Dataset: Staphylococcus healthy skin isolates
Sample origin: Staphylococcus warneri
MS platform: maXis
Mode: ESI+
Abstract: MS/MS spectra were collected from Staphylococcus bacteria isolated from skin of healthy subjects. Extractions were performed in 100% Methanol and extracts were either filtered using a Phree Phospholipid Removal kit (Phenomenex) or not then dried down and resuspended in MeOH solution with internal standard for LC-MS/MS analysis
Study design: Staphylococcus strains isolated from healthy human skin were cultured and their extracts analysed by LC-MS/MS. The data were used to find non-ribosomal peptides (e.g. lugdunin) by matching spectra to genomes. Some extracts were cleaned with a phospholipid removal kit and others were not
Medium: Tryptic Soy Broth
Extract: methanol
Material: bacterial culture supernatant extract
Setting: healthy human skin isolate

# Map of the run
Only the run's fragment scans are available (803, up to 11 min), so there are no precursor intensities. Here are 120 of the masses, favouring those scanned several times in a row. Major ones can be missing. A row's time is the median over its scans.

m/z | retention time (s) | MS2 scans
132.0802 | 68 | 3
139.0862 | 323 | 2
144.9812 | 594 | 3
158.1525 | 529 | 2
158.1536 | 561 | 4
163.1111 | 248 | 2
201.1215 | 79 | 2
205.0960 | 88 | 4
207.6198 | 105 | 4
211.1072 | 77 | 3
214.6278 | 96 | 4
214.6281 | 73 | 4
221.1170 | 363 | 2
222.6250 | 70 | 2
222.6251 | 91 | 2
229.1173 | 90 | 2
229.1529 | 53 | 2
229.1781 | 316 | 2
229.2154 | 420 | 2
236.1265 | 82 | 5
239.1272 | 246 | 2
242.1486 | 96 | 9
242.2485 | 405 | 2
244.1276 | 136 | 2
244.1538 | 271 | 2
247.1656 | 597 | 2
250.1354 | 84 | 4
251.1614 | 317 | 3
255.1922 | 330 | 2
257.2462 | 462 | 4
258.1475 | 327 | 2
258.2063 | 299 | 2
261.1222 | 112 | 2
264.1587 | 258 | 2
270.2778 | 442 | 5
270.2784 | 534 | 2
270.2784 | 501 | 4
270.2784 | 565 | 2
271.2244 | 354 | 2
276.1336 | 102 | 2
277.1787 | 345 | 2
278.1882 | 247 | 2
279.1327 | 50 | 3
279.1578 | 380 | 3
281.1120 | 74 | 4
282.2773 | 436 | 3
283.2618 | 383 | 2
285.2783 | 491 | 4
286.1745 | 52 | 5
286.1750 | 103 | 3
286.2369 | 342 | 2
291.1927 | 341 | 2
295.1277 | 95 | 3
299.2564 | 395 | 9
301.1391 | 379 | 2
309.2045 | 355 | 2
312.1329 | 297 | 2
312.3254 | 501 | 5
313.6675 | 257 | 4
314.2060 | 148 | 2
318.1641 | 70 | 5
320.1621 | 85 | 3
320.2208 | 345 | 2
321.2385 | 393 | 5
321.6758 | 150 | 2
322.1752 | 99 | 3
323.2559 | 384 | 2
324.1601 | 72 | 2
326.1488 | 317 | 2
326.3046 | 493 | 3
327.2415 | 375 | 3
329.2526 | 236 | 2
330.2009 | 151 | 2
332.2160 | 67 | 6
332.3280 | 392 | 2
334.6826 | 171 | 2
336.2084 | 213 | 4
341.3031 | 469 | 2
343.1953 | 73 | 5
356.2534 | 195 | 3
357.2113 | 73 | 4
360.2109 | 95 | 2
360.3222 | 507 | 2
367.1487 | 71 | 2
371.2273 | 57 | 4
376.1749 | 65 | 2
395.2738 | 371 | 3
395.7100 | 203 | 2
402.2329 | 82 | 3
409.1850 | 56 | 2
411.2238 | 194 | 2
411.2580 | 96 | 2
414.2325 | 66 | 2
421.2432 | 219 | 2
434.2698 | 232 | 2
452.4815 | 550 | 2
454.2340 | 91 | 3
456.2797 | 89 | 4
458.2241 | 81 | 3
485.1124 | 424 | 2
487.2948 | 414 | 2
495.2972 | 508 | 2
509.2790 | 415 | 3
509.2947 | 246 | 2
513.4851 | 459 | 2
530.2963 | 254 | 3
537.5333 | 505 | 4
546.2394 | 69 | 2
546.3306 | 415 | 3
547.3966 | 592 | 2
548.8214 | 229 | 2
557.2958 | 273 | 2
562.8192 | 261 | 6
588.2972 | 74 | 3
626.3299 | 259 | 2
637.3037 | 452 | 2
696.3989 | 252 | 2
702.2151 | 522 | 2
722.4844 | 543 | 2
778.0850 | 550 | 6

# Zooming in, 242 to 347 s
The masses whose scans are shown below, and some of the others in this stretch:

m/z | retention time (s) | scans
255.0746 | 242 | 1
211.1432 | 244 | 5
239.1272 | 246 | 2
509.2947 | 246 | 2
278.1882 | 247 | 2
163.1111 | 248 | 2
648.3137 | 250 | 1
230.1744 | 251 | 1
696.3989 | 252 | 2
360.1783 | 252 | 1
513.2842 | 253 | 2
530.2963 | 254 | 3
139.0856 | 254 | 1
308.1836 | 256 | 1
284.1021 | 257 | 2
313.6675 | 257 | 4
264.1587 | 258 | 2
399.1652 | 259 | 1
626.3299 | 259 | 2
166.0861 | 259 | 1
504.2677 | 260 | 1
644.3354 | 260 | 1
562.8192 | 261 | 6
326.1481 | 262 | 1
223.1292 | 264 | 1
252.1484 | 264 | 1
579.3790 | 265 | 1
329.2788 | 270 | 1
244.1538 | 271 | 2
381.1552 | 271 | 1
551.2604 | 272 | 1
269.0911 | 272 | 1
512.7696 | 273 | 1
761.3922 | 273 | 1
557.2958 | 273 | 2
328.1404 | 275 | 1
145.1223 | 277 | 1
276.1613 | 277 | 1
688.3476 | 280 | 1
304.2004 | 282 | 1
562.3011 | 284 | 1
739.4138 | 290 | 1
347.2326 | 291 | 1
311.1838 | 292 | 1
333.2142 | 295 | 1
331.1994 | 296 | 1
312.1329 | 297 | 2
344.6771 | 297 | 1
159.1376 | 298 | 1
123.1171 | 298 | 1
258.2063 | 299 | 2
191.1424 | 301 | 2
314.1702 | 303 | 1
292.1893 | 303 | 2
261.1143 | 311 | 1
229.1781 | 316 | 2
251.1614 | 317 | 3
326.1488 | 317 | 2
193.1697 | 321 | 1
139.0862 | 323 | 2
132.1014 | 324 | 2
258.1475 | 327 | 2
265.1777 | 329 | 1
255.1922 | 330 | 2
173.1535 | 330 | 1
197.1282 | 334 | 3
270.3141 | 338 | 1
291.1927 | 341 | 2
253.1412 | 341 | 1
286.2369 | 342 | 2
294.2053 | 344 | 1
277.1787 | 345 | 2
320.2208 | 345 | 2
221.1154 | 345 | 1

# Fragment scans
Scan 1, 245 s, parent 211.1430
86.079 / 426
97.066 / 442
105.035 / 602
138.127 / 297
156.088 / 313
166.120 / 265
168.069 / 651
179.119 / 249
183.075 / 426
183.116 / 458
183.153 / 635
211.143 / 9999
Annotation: The ion is C11H19N2O2+. A better scan would help confirm this.

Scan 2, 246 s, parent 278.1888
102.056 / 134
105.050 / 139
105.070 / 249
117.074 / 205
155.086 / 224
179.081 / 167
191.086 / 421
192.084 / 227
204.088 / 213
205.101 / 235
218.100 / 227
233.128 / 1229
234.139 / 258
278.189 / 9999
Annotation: The ion is C20H24N+. A better scan would help confirm this.

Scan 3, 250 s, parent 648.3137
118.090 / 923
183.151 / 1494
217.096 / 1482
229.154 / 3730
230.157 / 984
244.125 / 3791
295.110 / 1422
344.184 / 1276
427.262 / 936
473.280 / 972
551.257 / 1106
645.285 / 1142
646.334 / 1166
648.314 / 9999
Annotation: Ion C31H43N7NaO7+, likely [M+Na]+ of C31H43N7O7; structure open. This ion alone may not settle the call.
Peaks: m/z 183.151 C10H19N2O+; m/z 648.314 C31H43N7NaO7+ precursor

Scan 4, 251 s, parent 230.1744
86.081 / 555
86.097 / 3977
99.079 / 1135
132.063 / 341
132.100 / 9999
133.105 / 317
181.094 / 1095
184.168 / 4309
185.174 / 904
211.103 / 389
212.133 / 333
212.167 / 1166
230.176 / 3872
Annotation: The ion is C12H24NO3+. A better scan would help confirm this.

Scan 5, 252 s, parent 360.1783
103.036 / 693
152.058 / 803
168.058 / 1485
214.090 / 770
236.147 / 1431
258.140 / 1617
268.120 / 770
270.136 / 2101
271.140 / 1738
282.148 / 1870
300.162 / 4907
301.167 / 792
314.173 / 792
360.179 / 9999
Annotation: Ion formula probably C20H26NO5+. A better scan would help confirm this.
Peaks: m/z 268.120 C13H18NO5+; m/z 270.136 C13H20NO5+; m/z 282.148 C18H20NO2+; m/z 300.162 C18H22NO3+; m/z 314.173 C19H24NO3+; m/z 360.179 C20H26NO5+ precursor

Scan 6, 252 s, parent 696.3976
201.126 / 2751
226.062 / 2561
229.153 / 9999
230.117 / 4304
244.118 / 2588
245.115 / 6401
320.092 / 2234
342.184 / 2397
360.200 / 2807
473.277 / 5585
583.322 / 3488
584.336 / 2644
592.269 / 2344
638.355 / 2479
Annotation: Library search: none. Formula: undetermined.

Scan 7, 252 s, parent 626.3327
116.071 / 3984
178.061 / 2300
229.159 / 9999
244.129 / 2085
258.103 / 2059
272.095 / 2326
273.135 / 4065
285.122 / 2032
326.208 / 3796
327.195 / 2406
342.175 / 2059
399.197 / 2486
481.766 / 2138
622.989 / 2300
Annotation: Ion formula probably C31H44N7O7+. A better scan would help confirm this.
Peaks: m/z 116.071 C5H10NO2+; m/z 178.061 C8H8N3O2+; m/z 229.159 C16H21O+

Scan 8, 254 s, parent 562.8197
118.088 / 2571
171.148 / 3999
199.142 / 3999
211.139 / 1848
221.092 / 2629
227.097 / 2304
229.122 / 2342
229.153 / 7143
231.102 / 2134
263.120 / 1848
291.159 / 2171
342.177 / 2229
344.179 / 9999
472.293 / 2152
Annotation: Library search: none. Formula: undetermined. Small ions: 118.088 C5H12NO2+.

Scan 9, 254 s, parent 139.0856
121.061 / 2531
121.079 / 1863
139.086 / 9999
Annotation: The ion is C7H11N2O+. A better scan would help confirm this.

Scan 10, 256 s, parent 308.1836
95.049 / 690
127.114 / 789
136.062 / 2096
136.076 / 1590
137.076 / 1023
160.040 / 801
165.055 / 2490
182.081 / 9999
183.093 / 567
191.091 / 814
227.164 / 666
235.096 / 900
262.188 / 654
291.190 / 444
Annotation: Tentatively Tyr-C8:0, CCCCCCCC(=O)NC(Cc1ccc(O)cc1)C(=O)O or a related isomer (C17H25NO4, [M+H]+). Likely class: Carboxylic acids and derivatives.
Candidates for C17H25NO4 [M+H]+, with the chance of each: 13% Tyr-C8:0, CCCCCCCC(=O)NC(Cc1ccc(O)cc1)C(=O)O; 87% other
Peaks: m/z 95.049 C6H7O+; m/z 136.062 C4H10NO4+; m/z 136.076 C8H10NO+; m/z 160.040 C9H6NO2+; m/z 165.055 C9H9O3+; m/z 182.081 C9H12NO3+; m/z 227.164 C13H23O3+; m/z 235.096 C13H15O4+

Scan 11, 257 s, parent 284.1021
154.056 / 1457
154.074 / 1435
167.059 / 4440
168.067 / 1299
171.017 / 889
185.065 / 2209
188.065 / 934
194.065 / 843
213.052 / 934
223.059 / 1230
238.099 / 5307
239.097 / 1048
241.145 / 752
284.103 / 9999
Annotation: Ion formula probably C15H14N3O3+.
Candidates for C15H13N3O3 [M+H]+, with the chance of each: 43% 2-(9H-pyrido[3,4-b]indole-3-carbonylamino)propanoic acid, CC(NC(=O)c1cc2c(cn1)[nH]c1ccccc12)C(=O)O; 57% other
Peaks: m/z 167.059 C11H7N2+; m/z 168.067 C8H10NO3+; m/z 238.099 C14H12N3O+; m/z 284.103 C15H14N3O3+ precursor

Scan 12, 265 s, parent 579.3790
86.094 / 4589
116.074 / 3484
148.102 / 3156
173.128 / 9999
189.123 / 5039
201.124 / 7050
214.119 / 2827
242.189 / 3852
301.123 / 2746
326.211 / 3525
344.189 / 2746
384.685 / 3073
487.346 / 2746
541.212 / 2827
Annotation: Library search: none. Formula: undetermined. Small ions: 86.094 C5H12N+. Possible markers: 86.094 (leucine or isoleucine immonium).

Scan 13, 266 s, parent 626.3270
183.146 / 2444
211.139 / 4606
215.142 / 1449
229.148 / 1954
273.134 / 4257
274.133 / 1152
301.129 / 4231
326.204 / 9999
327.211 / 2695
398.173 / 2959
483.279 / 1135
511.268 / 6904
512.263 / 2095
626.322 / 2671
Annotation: Ion C31H44N7O7+, likely [M+H]+ of C31H43N7O7; structure open.
Peaks: m/z 211.139 C6H19N4O4+; m/z 215.142 C15H19O+; m/z 626.322 C31H44N7O7+ precursor

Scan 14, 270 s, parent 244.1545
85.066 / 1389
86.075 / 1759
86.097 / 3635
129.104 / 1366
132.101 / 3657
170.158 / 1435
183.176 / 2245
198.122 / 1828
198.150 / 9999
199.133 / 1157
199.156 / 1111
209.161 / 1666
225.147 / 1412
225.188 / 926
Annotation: The ion is C12H22NO4+. Likely class: Carboxylic acids and derivatives.
Peaks: m/z 85.066 C5H9O+; m/z 86.097 C5H12N+; m/z 132.101 C6H14NO2+; m/z 198.150 C11H20NO2+; m/z 199.133 C11H19O3+

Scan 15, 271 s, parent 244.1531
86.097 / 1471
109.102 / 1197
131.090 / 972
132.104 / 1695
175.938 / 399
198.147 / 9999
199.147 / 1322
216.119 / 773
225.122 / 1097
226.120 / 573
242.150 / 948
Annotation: Ion formula probably C12H22NO4+. Likely class: Carboxylic acids and derivatives. A better scan would help confirm this.
Peaks: m/z 86.097 C5H12N+; m/z 109.102 C8H13+; m/z 198.147 C11H20NO2+

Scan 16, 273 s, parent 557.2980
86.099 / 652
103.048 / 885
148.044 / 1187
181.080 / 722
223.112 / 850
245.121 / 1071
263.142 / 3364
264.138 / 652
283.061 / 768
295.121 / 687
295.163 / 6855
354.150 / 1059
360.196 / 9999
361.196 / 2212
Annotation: Ion C29H41N4O7+, likely [M+H]+ of C29H40N4O7; structure open. A better scan would help confirm this.
Peaks: m/z 103.048 C3H7N2O2+; m/z 181.080 C5H13N2O5+; m/z 223.112 C16H15O+; m/z 263.142 C19H19O+; m/z 264.138 C18H18NO+; m/z 354.150 C17H24NO7+; m/z 360.196 C24H26NO2+

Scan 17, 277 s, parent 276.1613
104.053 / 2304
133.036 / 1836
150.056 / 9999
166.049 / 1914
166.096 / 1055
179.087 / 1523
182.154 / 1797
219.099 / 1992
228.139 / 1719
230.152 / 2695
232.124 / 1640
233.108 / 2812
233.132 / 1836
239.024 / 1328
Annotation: Ion formula probably C13H26NO3S+.

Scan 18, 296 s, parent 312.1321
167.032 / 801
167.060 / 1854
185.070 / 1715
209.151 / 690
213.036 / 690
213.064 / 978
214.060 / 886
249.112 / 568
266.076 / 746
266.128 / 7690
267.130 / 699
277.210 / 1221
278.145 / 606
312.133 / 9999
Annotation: Ion formula probably C17H18N3O3+.
Peaks: m/z 167.060 C11H7N2+; m/z 185.070 C11H9N2O+; m/z 213.064 C12H9N2O2+; m/z 214.060 C11H8N3O2+; m/z 266.128 C16H16N3O+; m/z 312.133 C17H18N3O3+ precursor

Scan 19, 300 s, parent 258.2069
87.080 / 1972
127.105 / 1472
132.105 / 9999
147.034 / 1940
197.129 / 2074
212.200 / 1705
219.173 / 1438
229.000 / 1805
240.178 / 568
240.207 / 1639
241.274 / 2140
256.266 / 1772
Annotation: Ion formula probably C14H28NO3+. A better scan would help confirm this. Much of the strong signal is not assigned to this ion.

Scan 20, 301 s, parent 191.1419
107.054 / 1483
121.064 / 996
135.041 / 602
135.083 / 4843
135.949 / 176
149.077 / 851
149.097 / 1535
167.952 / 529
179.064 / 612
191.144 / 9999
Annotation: The ion is C13H19O+. A better scan would help confirm this.

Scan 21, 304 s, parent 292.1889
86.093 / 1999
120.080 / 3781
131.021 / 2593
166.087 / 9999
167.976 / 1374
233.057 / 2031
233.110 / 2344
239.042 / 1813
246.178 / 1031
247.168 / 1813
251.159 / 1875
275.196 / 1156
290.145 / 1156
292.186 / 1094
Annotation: [M+H]+ of C17H25NO3; best candidate, uncertain: Phe-C8:0, CCCCCCCC(=O)NC(Cc1ccccc1)C(=O)O. Much of the strong signal is not assigned to this ion.

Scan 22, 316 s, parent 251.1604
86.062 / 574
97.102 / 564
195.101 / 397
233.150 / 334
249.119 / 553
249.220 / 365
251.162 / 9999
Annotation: Ion formula probably C15H23O3+. A better scan would help confirm this.

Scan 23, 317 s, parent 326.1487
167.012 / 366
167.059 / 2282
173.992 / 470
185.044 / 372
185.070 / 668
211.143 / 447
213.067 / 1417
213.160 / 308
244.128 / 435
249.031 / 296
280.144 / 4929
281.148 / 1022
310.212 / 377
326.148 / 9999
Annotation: Ion formula probably C18H20N3O3+.
Peaks: m/z 167.059 C11H7N2+; m/z 185.070 C11H9N2O+; m/z 280.144 C17H18N3O+; m/z 326.148 C18H20N3O3+ precursor

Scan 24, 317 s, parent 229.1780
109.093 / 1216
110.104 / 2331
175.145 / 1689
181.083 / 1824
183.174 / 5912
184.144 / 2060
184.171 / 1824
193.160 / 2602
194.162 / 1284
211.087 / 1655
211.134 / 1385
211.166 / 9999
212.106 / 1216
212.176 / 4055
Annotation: The ion is C13H25O3+. A better scan would help confirm this.

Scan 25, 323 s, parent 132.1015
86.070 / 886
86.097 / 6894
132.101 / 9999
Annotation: Ion C6H14NO2+, likely [M+H]+ of C6H13NO2; structure open. Likely class: Carboxylic acids and derivatives. A better scan would help confirm this.
Candidates for C6H13NO2 [M+H]+, with the chance of each: 27% Isoleucine, CCC(C)C(N)C(=O)O; 5% Leucine, CC(C)CC(N)C(=O)O; 68% other
Peaks: m/z 86.097 C5H12N+; m/z 132.101 C6H14NO2+ precursor

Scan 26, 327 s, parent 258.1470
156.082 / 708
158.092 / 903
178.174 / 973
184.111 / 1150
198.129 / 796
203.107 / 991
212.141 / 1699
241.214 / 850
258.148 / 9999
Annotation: Ion formula probably C16H20NO2+.
Candidates for C16H19NO2 [M+H]+, with the chance of each: 10% Cc1ccc2c3c([nH]c2c1C)C(C)(C(=O)O)CCC3; 90% other
Peaks: m/z 156.082 C11H10N+; m/z 184.111 C13H14N+; m/z 198.129 C14H16N+; m/z 203.107 C13H15O2+; m/z 212.141 C15H18N+; m/z 258.148 C16H20NO2+ precursor

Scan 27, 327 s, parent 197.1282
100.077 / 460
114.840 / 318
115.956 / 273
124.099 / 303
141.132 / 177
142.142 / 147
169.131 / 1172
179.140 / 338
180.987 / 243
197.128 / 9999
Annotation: Ion formula probably C10H17N2O2+. A better scan would help confirm this.
Candidates for C10H16N2O2 [M+H]+, with the chance of each: 8% 3-cyclopropyl-6-propan-2-ylpiperazine-2,5-dione, CC(C)C1NC(=O)C(C2CC2)NC1=O; 3% CCCC1NC(=O)C2CCCN2C1=O; 89% other
Peaks: m/z 100.077 C5H10NO+; m/z 169.131 C9H17N2O+; m/z 197.128 C10H17N2O2+ precursor

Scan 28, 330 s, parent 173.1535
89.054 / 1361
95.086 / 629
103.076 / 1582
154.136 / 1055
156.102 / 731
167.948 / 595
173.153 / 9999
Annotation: Ion C10H21O2+, likely [M+H]+ of C10H20O2; structure open.
Candidates for C10H20O2 [M+H]+, with the chance of each: 44% Methyl nonanoate, CCCCCCCCC(=O)OC; 5% Isoamyl isovalerate, CC(C)CCOC(=O)CC(C)C; 5% 2-Methylbutyl isovalerate, CCC(C)COC(=O)CC(C)C; 4% 3-Methylbutyl 2-methylbutanoate, CCC(C)C(=O)OCCC(C)C; 42% other
Peaks: m/z 95.086 C7H11+; m/z 103.076 C5H11O2+; m/z 173.153 C10H21O2+ precursor

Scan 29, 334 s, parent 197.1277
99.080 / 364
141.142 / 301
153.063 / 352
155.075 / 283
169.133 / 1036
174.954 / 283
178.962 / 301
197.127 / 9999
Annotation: Ion formula probably C10H17N2O2+.

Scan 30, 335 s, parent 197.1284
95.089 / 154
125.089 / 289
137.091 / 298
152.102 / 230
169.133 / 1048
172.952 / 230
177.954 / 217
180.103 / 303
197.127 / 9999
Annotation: Ion formula probably C10H17N2O2+.

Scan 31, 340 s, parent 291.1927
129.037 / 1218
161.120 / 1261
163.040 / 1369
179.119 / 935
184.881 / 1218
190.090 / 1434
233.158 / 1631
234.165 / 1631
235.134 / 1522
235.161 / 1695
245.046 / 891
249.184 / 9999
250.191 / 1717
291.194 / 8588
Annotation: The ion is C16H28NaO3+. This ion alone may not settle the call.

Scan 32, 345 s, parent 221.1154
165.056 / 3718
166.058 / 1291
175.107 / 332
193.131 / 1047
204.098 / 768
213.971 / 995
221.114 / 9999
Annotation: Ion formula probably C13H17O3+. A better scan would help confirm this.

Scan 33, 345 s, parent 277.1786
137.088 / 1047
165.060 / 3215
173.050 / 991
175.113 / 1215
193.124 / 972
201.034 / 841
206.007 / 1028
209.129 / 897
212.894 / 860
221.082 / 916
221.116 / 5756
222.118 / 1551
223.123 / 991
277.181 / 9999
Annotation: Ion formula probably C17H25O3+. A better scan would help confirm this.

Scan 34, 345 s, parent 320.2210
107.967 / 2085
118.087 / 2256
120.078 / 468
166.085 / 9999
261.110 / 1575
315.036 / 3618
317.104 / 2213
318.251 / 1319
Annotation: Ion C19H30NO3+, likely [M+H]+ of C19H29NO3; structure open. A better scan would help confirm this.
Candidates for C19H29NO3 [M+H]+, with the chance of each: 14% Phe-C10:0, CCCCCCCCCC(=O)NC(Cc1ccccc1)C(=O)O; 7% 2-(3,7-dimethyloctanoylamino)-3-phenylpropanoic acid, CC(C)CCCC(C)CC(=O)NC(Cc1ccccc1)C(=O)O; 79% other
Peaks: m/z 118.087 C5H12NO2+; m/z 166.085 C9H12NO2+

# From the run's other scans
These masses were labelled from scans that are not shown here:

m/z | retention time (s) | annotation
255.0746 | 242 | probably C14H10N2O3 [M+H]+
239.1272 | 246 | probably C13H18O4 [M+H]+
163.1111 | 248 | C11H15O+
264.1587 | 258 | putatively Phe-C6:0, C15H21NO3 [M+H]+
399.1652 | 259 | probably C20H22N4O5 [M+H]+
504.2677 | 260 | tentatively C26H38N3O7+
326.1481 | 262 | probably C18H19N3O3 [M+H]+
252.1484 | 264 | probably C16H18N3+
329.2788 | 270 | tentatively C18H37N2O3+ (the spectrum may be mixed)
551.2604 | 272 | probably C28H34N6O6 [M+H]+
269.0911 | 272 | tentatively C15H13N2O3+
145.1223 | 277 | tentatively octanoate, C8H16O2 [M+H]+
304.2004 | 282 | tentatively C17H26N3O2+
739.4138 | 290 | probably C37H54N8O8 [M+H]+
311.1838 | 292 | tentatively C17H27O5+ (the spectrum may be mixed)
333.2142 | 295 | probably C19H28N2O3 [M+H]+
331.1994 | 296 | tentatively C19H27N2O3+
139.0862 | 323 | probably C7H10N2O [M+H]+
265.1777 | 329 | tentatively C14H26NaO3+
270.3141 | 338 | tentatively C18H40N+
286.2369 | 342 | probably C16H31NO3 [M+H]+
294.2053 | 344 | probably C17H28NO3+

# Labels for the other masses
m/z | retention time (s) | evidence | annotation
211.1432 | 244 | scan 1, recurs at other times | probably C11H19N2O2+ (perhaps background, or a peak's tail)
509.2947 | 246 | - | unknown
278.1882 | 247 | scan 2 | probably C20H24N+
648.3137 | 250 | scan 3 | probably C31H43N7O7 [M+Na]+
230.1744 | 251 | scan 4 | probably C12H24NO3+
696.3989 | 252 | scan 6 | unknown
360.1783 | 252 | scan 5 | tentatively C20H26NO5+
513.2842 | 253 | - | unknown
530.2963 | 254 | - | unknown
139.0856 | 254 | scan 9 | probably C7H11N2O+
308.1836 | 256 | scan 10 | tentatively Tyr-C8:0 or an isomer, C17H25NO4 [M+H]+
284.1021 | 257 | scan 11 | tentatively C15H14N3O3+
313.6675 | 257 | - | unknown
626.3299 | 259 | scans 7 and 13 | probably C31H43N7O7 [M+H]+
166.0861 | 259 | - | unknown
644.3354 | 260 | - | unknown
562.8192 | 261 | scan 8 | unknown
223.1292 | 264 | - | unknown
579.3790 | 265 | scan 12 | unknown
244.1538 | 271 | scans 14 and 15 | C12H22NO4+
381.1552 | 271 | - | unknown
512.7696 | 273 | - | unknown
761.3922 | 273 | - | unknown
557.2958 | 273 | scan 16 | probably C29H40N4O7 [M+H]+
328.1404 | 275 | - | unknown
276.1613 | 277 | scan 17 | tentatively C13H26NO3S+
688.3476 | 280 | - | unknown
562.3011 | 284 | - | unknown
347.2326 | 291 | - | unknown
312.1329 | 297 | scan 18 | tentatively C17H18N3O3+
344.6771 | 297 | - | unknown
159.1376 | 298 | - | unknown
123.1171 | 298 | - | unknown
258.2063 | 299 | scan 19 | tentatively C14H28NO3+ (the spectrum may be mixed)
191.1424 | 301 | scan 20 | probably C13H19O+
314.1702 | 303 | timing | probably [M+Na]+ of the molecule that gives 292.1893 (tentatively Phe-C8:0)
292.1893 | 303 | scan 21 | tentatively Phe-C8:0, C17H25NO3 [M+H]+ (the spectrum may be mixed)
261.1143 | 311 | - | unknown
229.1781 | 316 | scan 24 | probably C13H25O3+
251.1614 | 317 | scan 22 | tentatively C15H23O3+
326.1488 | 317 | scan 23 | tentatively C18H20N3O3+
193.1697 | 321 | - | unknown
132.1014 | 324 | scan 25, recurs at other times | probably C6H13NO2 [M+H]+ (perhaps background, or a peak's tail)
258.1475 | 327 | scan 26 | tentatively C16H20NO2+
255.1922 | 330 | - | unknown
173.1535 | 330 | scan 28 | probably C10H20O2 [M+H]+
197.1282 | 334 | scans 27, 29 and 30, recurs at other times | tentatively C10H17N2O2+ (perhaps background, or a peak's tail)
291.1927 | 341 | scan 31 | probably C16H28NaO3+
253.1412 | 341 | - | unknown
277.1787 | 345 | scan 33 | tentatively C17H25O3+
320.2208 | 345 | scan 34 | probably C19H29NO3 [M+H]+
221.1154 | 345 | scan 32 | tentatively C13H17O3+

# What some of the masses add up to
- At 303 s, 2 masses probably come from one molecule, tentatively Phe-C8:0 (C17H25NO3): 292.1893 [M+H]+ and 314.1702 [M+Na]+.